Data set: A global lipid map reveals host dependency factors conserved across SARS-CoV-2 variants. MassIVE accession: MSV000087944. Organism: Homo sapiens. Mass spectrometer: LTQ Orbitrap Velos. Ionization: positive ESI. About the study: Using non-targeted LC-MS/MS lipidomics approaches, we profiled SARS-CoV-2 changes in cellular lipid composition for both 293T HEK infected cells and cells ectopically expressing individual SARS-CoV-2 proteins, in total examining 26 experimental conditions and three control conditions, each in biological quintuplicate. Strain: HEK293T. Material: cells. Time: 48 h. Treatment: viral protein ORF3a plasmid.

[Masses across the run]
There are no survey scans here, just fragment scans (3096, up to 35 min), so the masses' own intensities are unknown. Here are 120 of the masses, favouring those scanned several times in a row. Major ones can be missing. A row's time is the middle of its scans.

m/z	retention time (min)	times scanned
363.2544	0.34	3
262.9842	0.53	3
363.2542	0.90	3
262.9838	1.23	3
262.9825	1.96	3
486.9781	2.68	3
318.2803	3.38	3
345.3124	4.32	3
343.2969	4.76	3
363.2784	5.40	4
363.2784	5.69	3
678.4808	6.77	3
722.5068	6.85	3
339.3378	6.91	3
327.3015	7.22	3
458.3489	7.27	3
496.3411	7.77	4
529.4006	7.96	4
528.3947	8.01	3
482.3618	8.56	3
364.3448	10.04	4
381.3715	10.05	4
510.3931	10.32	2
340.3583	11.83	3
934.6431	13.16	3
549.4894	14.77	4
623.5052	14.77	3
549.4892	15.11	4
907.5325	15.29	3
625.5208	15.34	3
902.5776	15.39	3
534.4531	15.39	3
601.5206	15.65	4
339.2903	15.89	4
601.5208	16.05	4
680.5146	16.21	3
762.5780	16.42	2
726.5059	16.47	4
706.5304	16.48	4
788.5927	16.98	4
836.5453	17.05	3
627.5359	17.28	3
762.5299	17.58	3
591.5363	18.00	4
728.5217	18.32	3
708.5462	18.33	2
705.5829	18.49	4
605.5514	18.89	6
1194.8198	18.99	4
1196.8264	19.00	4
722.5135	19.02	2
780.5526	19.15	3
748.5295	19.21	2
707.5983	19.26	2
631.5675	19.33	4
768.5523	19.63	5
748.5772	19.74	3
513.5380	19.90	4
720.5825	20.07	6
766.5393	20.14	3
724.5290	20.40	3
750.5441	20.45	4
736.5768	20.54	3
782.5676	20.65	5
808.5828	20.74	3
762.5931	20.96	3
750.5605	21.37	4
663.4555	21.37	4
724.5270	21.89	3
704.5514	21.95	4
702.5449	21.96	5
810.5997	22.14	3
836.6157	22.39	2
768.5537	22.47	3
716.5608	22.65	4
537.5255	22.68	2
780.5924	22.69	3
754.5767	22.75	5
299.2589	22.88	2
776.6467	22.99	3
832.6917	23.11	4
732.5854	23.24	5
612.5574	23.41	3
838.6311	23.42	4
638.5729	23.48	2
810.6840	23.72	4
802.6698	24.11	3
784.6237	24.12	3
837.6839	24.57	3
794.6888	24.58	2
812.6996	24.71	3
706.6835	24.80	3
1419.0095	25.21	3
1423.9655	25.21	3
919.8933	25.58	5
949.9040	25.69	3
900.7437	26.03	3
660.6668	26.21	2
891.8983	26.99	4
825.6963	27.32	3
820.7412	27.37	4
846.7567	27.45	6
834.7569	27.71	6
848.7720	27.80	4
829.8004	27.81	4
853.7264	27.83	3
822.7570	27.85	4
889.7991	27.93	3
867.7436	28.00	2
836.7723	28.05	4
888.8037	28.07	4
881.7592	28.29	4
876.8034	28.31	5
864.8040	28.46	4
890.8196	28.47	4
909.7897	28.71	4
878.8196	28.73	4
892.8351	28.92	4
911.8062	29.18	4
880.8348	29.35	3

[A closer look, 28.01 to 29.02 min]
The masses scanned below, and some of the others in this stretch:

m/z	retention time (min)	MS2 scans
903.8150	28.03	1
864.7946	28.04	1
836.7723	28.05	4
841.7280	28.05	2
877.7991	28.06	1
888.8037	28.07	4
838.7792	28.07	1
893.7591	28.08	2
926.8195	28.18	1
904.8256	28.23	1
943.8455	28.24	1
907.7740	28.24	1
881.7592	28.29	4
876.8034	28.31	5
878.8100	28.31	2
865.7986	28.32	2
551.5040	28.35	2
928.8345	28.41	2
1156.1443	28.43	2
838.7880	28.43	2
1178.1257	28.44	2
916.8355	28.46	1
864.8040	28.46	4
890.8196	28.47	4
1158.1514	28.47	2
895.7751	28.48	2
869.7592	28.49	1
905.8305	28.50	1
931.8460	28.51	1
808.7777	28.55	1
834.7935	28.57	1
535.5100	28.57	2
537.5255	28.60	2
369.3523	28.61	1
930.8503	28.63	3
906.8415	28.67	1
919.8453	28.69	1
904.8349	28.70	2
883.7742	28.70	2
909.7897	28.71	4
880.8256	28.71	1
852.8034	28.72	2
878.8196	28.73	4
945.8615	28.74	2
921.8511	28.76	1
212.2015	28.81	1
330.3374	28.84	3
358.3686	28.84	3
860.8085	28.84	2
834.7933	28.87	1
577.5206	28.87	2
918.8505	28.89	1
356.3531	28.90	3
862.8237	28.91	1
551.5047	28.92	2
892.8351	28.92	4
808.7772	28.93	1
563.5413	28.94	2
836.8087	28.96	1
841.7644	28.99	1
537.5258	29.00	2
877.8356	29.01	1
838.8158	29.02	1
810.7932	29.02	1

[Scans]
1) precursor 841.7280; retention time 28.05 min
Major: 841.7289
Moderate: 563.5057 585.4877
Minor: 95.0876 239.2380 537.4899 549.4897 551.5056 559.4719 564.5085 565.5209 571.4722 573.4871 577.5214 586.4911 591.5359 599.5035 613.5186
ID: Ion C52H98NaO6+, likely [M+Na]+ of C52H98O6; structure open.
Assigned peaks: 239.2380 = C16H31O+ | 537.4899 = C34H65O4+ | 549.4897 = C35H65O4+ | 551.5056 = C35H67O4+ | 563.5057 = C36H67O4+ | 565.5209 = C36H69O4+ | 571.4722 = C35H64NaO4+ | 573.4871 = C35H66NaO4+ | 577.5214 = C37H69O4+ | 585.4877 = C36H66NaO4+ | 591.5359 = C38H71O4+ | 599.5035 = C37H68NaO4+ | 613.5186 = C38H70NaO4+ | 841.7289 = precursor

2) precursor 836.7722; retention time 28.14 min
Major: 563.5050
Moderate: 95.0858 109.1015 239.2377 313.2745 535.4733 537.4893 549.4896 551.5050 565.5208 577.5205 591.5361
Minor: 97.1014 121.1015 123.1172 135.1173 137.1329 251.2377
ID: Comes out with scan 1, and together they fit one molecule, C52H98O6, as [M+Na]+ there and [M+NH4]+ here. Level 3: TG 49:1 | C52H98O6 | [M+NH4]+.
Assigned peaks: 95.0858 = C7H11+ | 97.1014 = C7H13+ | 109.1015 = C8H13+ | 121.1015 = C9H13+ | 123.1172 = C9H15+ | 135.1173 = C10H15+ | 137.1329 = C10H17+ | 239.2377 = C16H31O+ | 251.2377 = C17H31O+ | 313.2745 = C19H37O3+ | 535.4733 = C34H63O4+ | 537.4893 = C34H65O4+ | 549.4896 = C35H65O4+ | 551.5050 = C35H67O4+ | 563.5050 = C36H67O4+ | 565.5208 = C36H69O4+ | 577.5205 = C37H69O4+ | 591.5361 = C38H71O4+

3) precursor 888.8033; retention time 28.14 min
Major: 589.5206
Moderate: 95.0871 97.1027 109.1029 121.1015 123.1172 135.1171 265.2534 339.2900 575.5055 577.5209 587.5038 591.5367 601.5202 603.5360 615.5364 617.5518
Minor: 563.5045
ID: Level 3: TG 53:3 | C56H102O6 | [M+NH4]+.
Assigned peaks: 121.1015 = C9H13+ | 123.1172 = C9H15+ | 135.1171 = C10H15+ | 265.2534 = C18H33O+ | 339.2900 = C21H39O3+ | 563.5045 = C36H67O4+ | 575.5055 = C37H67O4+ | 577.5209 = C37H69O4+ | 587.5038 = C38H67O4+ | 589.5206 = C38H69O4+ | 591.5367 = C38H71O4+ | 601.5202 = C39H69O4+ | 603.5360 = C39H71O4+ | 615.5364 = C40H71O4+ | 617.5518 = C40H73O4+

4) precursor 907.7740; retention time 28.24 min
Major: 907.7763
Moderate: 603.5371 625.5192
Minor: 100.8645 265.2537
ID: Ion C57H104NaO6+, likely [M+Na]+ of C57H104O6; structure open. Class: Glycerolipids.
Assigned peaks: 265.2537 = C18H33O+ | 603.5371 = C39H71O4+ | 907.7763 = precursor

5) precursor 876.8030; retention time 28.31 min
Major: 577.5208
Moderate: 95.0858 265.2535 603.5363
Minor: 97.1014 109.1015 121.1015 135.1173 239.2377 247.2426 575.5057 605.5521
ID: [M+NH4]+ of TG 52:2, C55H102O6 (rule-based lipid annotation).
Assigned peaks: 95.0858 = C7H11+ | 97.1014 = C7H13+ | 109.1015 = C8H13+ | 121.1015 = C9H13+ | 135.1173 = C10H15+ | 239.2377 = C16H31O+ | 247.2426 = C18H31+ | 265.2535 = C18H33O+ | 575.5057 = C37H67O4+ | 577.5208 = C37H69O4+ | 603.5363 = C39H71O4+ | 605.5521 = C39H73O4+

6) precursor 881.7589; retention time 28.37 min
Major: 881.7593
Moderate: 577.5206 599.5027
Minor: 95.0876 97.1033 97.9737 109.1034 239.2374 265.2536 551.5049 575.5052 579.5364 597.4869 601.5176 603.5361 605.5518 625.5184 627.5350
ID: Comes out with scan 5, and together they fit one molecule, C55H102O6, as [M+NH4]+ there and [M+Na]+ here. That would make the ion C55H102NaO6+.
Assigned peaks: 239.2374 = C16H31O+ | 265.2536 = C18H33O+ | 551.5049 = C35H67O4+ | 575.5052 = C37H67O4+ | 577.5206 = C37H69O4+ | 579.5364 = C37H71O4+ | 597.4869 = C37H66NaO4+ | 599.5027 = C37H68NaO4+ | 601.5176 = C37H70NaO4+ | 603.5361 = C39H71O4+ | 605.5518 = C39H73O4+ | 625.5184 = C39H70NaO4+ | 881.7593 = precursor

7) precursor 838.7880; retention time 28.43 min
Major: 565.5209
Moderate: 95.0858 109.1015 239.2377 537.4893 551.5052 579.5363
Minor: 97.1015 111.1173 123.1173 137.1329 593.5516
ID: triacylglycerol; TG 49:0; C52H100O6; [M+NH4]+.
Assigned peaks: 95.0858 = C7H11+ | 97.1015 = C7H13+ | 109.1015 = C8H13+ | 111.1173 = C8H15+ | 123.1173 = C9H15+ | 137.1329 = C10H17+ | 239.2377 = C16H31O+ | 537.4893 = C34H65O4+ | 551.5052 = C35H67O4+ | 565.5209 = C36H69O4+ | 579.5363 = C37H71O4+ | 593.5516 = C38H73O4+

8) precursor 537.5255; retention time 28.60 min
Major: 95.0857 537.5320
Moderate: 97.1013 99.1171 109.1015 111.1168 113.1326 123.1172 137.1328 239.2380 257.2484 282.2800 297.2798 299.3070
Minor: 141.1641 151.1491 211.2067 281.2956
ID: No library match. Candidate ion formulas, none certain: C35H69O3+, score 0.71. The first would be C35H68O3 as [M+H]+. Under C35H69O3+: peaks explained: 297.2798 C19H37O2+, 257.2484 C16H33O2+, 239.2380 C16H31O+, 211.2067 C14H27O+, 151.1491 C11H19+, 141.1641 C10H21+, 137.1328 C10H17+, 123.1172 C9H15+, 113.1326 C8H17+, 111.1168 C8H15+, 109.1015 C8H13+, 99.1171 C7H15+, 97.1013 C7H13+, 95.0857 C7H11+.

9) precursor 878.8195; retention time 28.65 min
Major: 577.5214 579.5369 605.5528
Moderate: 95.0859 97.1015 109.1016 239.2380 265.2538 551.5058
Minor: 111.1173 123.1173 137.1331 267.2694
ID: [M+NH4]+ of TG 52:1, C55H104O6 (rule-based lipid annotation).
Assigned peaks: 95.0859 = C7H11+ | 97.1015 = C7H13+ | 109.1016 = C8H13+ | 111.1173 = C8H15+ | 123.1173 = C9H15+ | 137.1331 = C10H17+ | 239.2380 = C16H31O+ | 265.2538 = C18H33O+ | 267.2694 = C18H35O+ | 551.5058 = C35H67O4+ | 577.5214 = C37H69O4+ | 579.5369 = C37H71O4+ | 605.5528 = C39H73O4+

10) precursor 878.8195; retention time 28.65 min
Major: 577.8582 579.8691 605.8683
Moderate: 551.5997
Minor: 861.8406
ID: Ion formula probably C55H108NO6+. This scan alone may not settle the call. Some main peaks are unassigned, so the spectrum may be mixed.

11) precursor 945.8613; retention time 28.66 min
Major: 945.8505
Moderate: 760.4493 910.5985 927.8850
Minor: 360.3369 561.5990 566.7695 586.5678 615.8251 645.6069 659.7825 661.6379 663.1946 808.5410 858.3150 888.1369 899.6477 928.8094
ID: Ion formula probably C59H113N2O6+. Another ion of the same compound would help confirm this.

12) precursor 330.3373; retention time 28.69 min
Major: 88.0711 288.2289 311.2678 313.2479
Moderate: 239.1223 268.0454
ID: Ion formula probably C20H44NO2+. Some main peaks are unassigned, so the spectrum may be mixed.

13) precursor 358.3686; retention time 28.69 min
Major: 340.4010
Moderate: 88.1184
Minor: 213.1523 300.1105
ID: Ion formula C22H48NO2+; adduct and structure open.

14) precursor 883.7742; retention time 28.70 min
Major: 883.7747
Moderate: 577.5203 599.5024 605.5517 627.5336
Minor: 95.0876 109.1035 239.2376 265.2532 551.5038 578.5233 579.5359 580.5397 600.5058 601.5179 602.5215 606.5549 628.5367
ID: Comes out with scan 9, and the two masses fit one molecule, C55H104O6, as [M+NH4]+ there and [M+Na]+ here. So this ion is probably C55H104NaO6+.
Assigned peaks: 239.2376 = C16H31O+ | 265.2532 = C18H33O+ | 577.5203 = C37H69O4+ | 579.5359 = C37H71O4+ | 599.5024 = C37H68NaO4+ | 601.5179 = C37H70NaO4+ | 605.5517 = C39H73O4+ | 627.5336 = C39H72NaO4+ | 883.7747 = precursor

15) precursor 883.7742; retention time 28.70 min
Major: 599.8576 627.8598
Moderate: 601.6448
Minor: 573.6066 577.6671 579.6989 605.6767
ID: Elutes with scan 9, and the two masses fit one molecule, C55H104O6, as [M+NH4]+ there and [M+Na]+ here. That would make the ion C55H104NaO6+.

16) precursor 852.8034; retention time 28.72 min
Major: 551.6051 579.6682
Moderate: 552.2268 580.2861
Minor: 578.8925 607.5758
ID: Ion formula probably C53H106NO6+.

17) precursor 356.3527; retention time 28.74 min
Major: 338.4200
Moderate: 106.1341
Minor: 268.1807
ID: Ion formula probably C22H46NO2+. Some main peaks are unassigned, so the spectrum may be mixed.

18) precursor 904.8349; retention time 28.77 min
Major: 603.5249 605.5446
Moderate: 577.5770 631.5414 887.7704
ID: Ion formula probably C57H110NO6+.

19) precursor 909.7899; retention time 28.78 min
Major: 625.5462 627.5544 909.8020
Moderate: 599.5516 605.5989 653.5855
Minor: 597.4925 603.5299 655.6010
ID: Ion formula C57H106NaO6+; adduct and structure open. This scan alone may not settle the call.

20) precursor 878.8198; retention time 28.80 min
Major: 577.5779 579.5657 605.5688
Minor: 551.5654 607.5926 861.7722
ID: Ion formula probably C55H108NO6+. This scan alone may not settle the call.

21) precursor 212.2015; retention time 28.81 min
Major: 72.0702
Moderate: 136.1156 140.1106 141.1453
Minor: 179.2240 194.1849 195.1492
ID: Ion formula probably C13H26NO+. This scan alone may not settle the call. Some main peaks are unassigned, so the spectrum may be mixed.

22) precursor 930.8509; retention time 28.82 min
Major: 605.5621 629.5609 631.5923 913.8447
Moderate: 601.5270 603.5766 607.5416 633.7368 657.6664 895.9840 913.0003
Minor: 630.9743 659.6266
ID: Ion formula probably C59H112NO6+. This scan alone may not settle the call.

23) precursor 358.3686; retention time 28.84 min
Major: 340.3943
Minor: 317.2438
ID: Ion formula C22H48NO2+; adduct and structure open. Some main peaks are unassigned, so the spectrum may be mixed.

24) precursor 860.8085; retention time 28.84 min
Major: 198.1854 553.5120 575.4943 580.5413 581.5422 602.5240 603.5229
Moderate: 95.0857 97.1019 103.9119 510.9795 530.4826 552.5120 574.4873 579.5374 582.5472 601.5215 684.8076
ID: Ion formula probably C55H106NO5+.

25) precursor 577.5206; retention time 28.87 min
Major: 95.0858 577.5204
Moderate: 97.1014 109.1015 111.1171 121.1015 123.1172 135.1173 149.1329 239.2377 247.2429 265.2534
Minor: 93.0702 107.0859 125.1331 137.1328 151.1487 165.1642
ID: Ion formula C37H69O4+; adduct and structure open. Class: Glycerolipids.
Assigned peaks: 93.0702 = C7H9+ | 95.0858 = C7H11+ | 97.1014 = C7H13+ | 107.0859 = C8H11+ | 109.1015 = C8H13+ | 111.1171 = C8H15+ | 121.1015 = C9H13+ | 123.1172 = C9H15+ | 125.1331 = C9H17+ | 135.1173 = C10H15+ | 137.1328 = C10H17+ | 149.1329 = C11H17+ | 151.1487 = C11H19+ | 165.1642 = C12H21+ | 239.2377 = C16H31O+ | 247.2429 = C18H31+ | 265.2534 = C18H33O+ | 577.5204 = precursor

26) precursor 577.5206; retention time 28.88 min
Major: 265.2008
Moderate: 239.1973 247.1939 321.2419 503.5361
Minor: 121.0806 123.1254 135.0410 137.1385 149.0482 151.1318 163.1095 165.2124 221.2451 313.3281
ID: Ion formula probably C37H69O4+. This scan alone may not settle the call. Some main peaks are unassigned, so the spectrum may be mixed.

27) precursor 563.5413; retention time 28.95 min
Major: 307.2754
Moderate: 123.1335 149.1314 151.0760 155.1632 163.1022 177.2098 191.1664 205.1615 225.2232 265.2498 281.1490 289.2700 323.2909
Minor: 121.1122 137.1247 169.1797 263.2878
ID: Ion formula probably C37H71O3+. This scan alone may not settle the call. Some main peaks are unassigned, so the spectrum may be mixed.

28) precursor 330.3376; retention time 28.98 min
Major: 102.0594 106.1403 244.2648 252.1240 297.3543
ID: Ion formula C20H44NO2+; adduct and structure open.

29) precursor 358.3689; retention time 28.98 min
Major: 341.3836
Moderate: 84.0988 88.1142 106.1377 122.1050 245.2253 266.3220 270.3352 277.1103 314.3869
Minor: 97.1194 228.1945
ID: Ion formula probably C22H48NO2+.

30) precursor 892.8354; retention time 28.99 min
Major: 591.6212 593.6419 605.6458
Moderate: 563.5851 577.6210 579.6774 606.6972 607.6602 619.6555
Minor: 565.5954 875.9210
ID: Ion formula C56H110NO6+; adduct and structure open. This scan alone may not settle the call.

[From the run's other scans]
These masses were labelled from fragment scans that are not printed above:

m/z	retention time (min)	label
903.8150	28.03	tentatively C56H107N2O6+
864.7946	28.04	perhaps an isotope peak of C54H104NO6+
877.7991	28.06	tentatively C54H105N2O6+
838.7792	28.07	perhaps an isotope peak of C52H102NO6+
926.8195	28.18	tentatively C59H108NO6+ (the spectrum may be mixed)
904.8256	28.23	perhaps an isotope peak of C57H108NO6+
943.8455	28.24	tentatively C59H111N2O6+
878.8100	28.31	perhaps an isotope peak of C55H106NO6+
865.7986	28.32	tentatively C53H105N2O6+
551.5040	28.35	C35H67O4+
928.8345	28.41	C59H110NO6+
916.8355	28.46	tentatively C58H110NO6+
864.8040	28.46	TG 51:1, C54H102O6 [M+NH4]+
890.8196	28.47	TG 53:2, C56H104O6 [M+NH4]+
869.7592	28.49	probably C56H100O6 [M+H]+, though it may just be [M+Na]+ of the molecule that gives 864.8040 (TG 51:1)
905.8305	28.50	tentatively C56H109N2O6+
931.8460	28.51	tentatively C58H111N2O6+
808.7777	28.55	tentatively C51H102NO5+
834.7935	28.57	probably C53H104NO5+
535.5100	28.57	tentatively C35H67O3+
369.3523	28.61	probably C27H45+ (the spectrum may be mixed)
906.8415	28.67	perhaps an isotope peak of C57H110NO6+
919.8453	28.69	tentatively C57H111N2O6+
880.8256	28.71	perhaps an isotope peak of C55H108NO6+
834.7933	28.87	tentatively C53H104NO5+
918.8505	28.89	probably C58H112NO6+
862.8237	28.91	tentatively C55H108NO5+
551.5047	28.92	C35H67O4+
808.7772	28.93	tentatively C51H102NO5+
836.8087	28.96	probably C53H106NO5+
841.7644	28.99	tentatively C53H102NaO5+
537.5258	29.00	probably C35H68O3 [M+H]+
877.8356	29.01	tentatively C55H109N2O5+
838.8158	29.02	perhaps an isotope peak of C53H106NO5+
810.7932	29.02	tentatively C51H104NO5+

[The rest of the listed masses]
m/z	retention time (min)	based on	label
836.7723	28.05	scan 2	TG 49:1, C52H98O6 [M+NH4]+
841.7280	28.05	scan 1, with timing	probably [M+Na]+ of the molecule that gives 836.7723 (TG 49:1)
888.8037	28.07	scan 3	TG 53:3, C56H102O6 [M+NH4]+
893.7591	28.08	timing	probably [M+Na]+ of the molecule that gives 888.8037 (TG 53:3)
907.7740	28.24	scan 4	probably C57H104O6 [M+Na]+
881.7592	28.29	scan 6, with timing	probably [M+Na]+ of the molecule that gives 876.8034 (TG 52:2)
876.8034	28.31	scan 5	TG 52:2, C55H102O6 [M+NH4]+
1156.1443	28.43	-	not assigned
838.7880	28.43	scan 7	TG 49:0, C52H100O6 [M+NH4]+
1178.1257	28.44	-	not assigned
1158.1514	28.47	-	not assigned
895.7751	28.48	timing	probably [M+Na]+ of the molecule that gives 890.8196 (TG 53:2)
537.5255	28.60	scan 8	not assigned
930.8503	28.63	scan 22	tentatively C59H112NO6+
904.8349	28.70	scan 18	tentatively C57H110NO6+
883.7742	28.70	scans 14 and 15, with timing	probably [M+Na]+ of the molecule that gives 878.8196 (TG 52:1)
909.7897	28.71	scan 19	probably C57H106NaO6+
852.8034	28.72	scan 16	tentatively C53H106NO6+
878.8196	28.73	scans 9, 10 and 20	TG 52:1, C55H104O6 [M+NH4]+
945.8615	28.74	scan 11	tentatively C59H113N2O6+
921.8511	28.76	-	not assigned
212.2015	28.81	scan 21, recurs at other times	tentatively C13H26NO+ (the spectrum may be mixed) (perhaps background, or a peak's tail)
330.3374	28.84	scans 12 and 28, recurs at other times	tentatively C20H44NO2+ (the spectrum may be mixed) (perhaps background, or a peak's tail)
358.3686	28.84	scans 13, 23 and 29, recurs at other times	probably C22H48NO2+ (perhaps background, or a peak's tail)
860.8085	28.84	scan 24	tentatively C55H106NO5+
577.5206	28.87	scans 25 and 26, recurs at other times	C37H69O4+ (perhaps background, or a peak's tail)
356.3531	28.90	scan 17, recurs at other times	tentatively C22H46NO2+ (the spectrum may be mixed) (perhaps background, or a peak's tail)
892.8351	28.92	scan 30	probably C56H110NO6+
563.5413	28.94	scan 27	tentatively C37H71O3+ (the spectrum may be mixed)

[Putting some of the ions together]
- At 28.05 min, 2 masses probably come from one molecule, TG 49:1 (C52H98O6): 836.7723 [M+NH4]+ and 841.7280 [M+Na]+.
- At 28.07 min, 2 masses probably come from one molecule, TG 53:3 (C56H102O6): 888.8037 [M+NH4]+ and 893.7591 [M+Na]+.
- At 28.31 min, 2 masses probably come from one molecule, TG 52:2 (C55H102O6): 876.8034 [M+NH4]+ and 881.7592 [M+Na]+.
- At 28.47 min, 2 masses probably come from one molecule, TG 53:2 (C56H104O6): 890.8196 [M+NH4]+ and 895.7751 [M+Na]+.
- At 28.73 min, 2 masses probably come from one molecule, TG 52:1 (C55H104O6): 878.8196 [M+NH4]+ and 883.7742 [M+Na]+.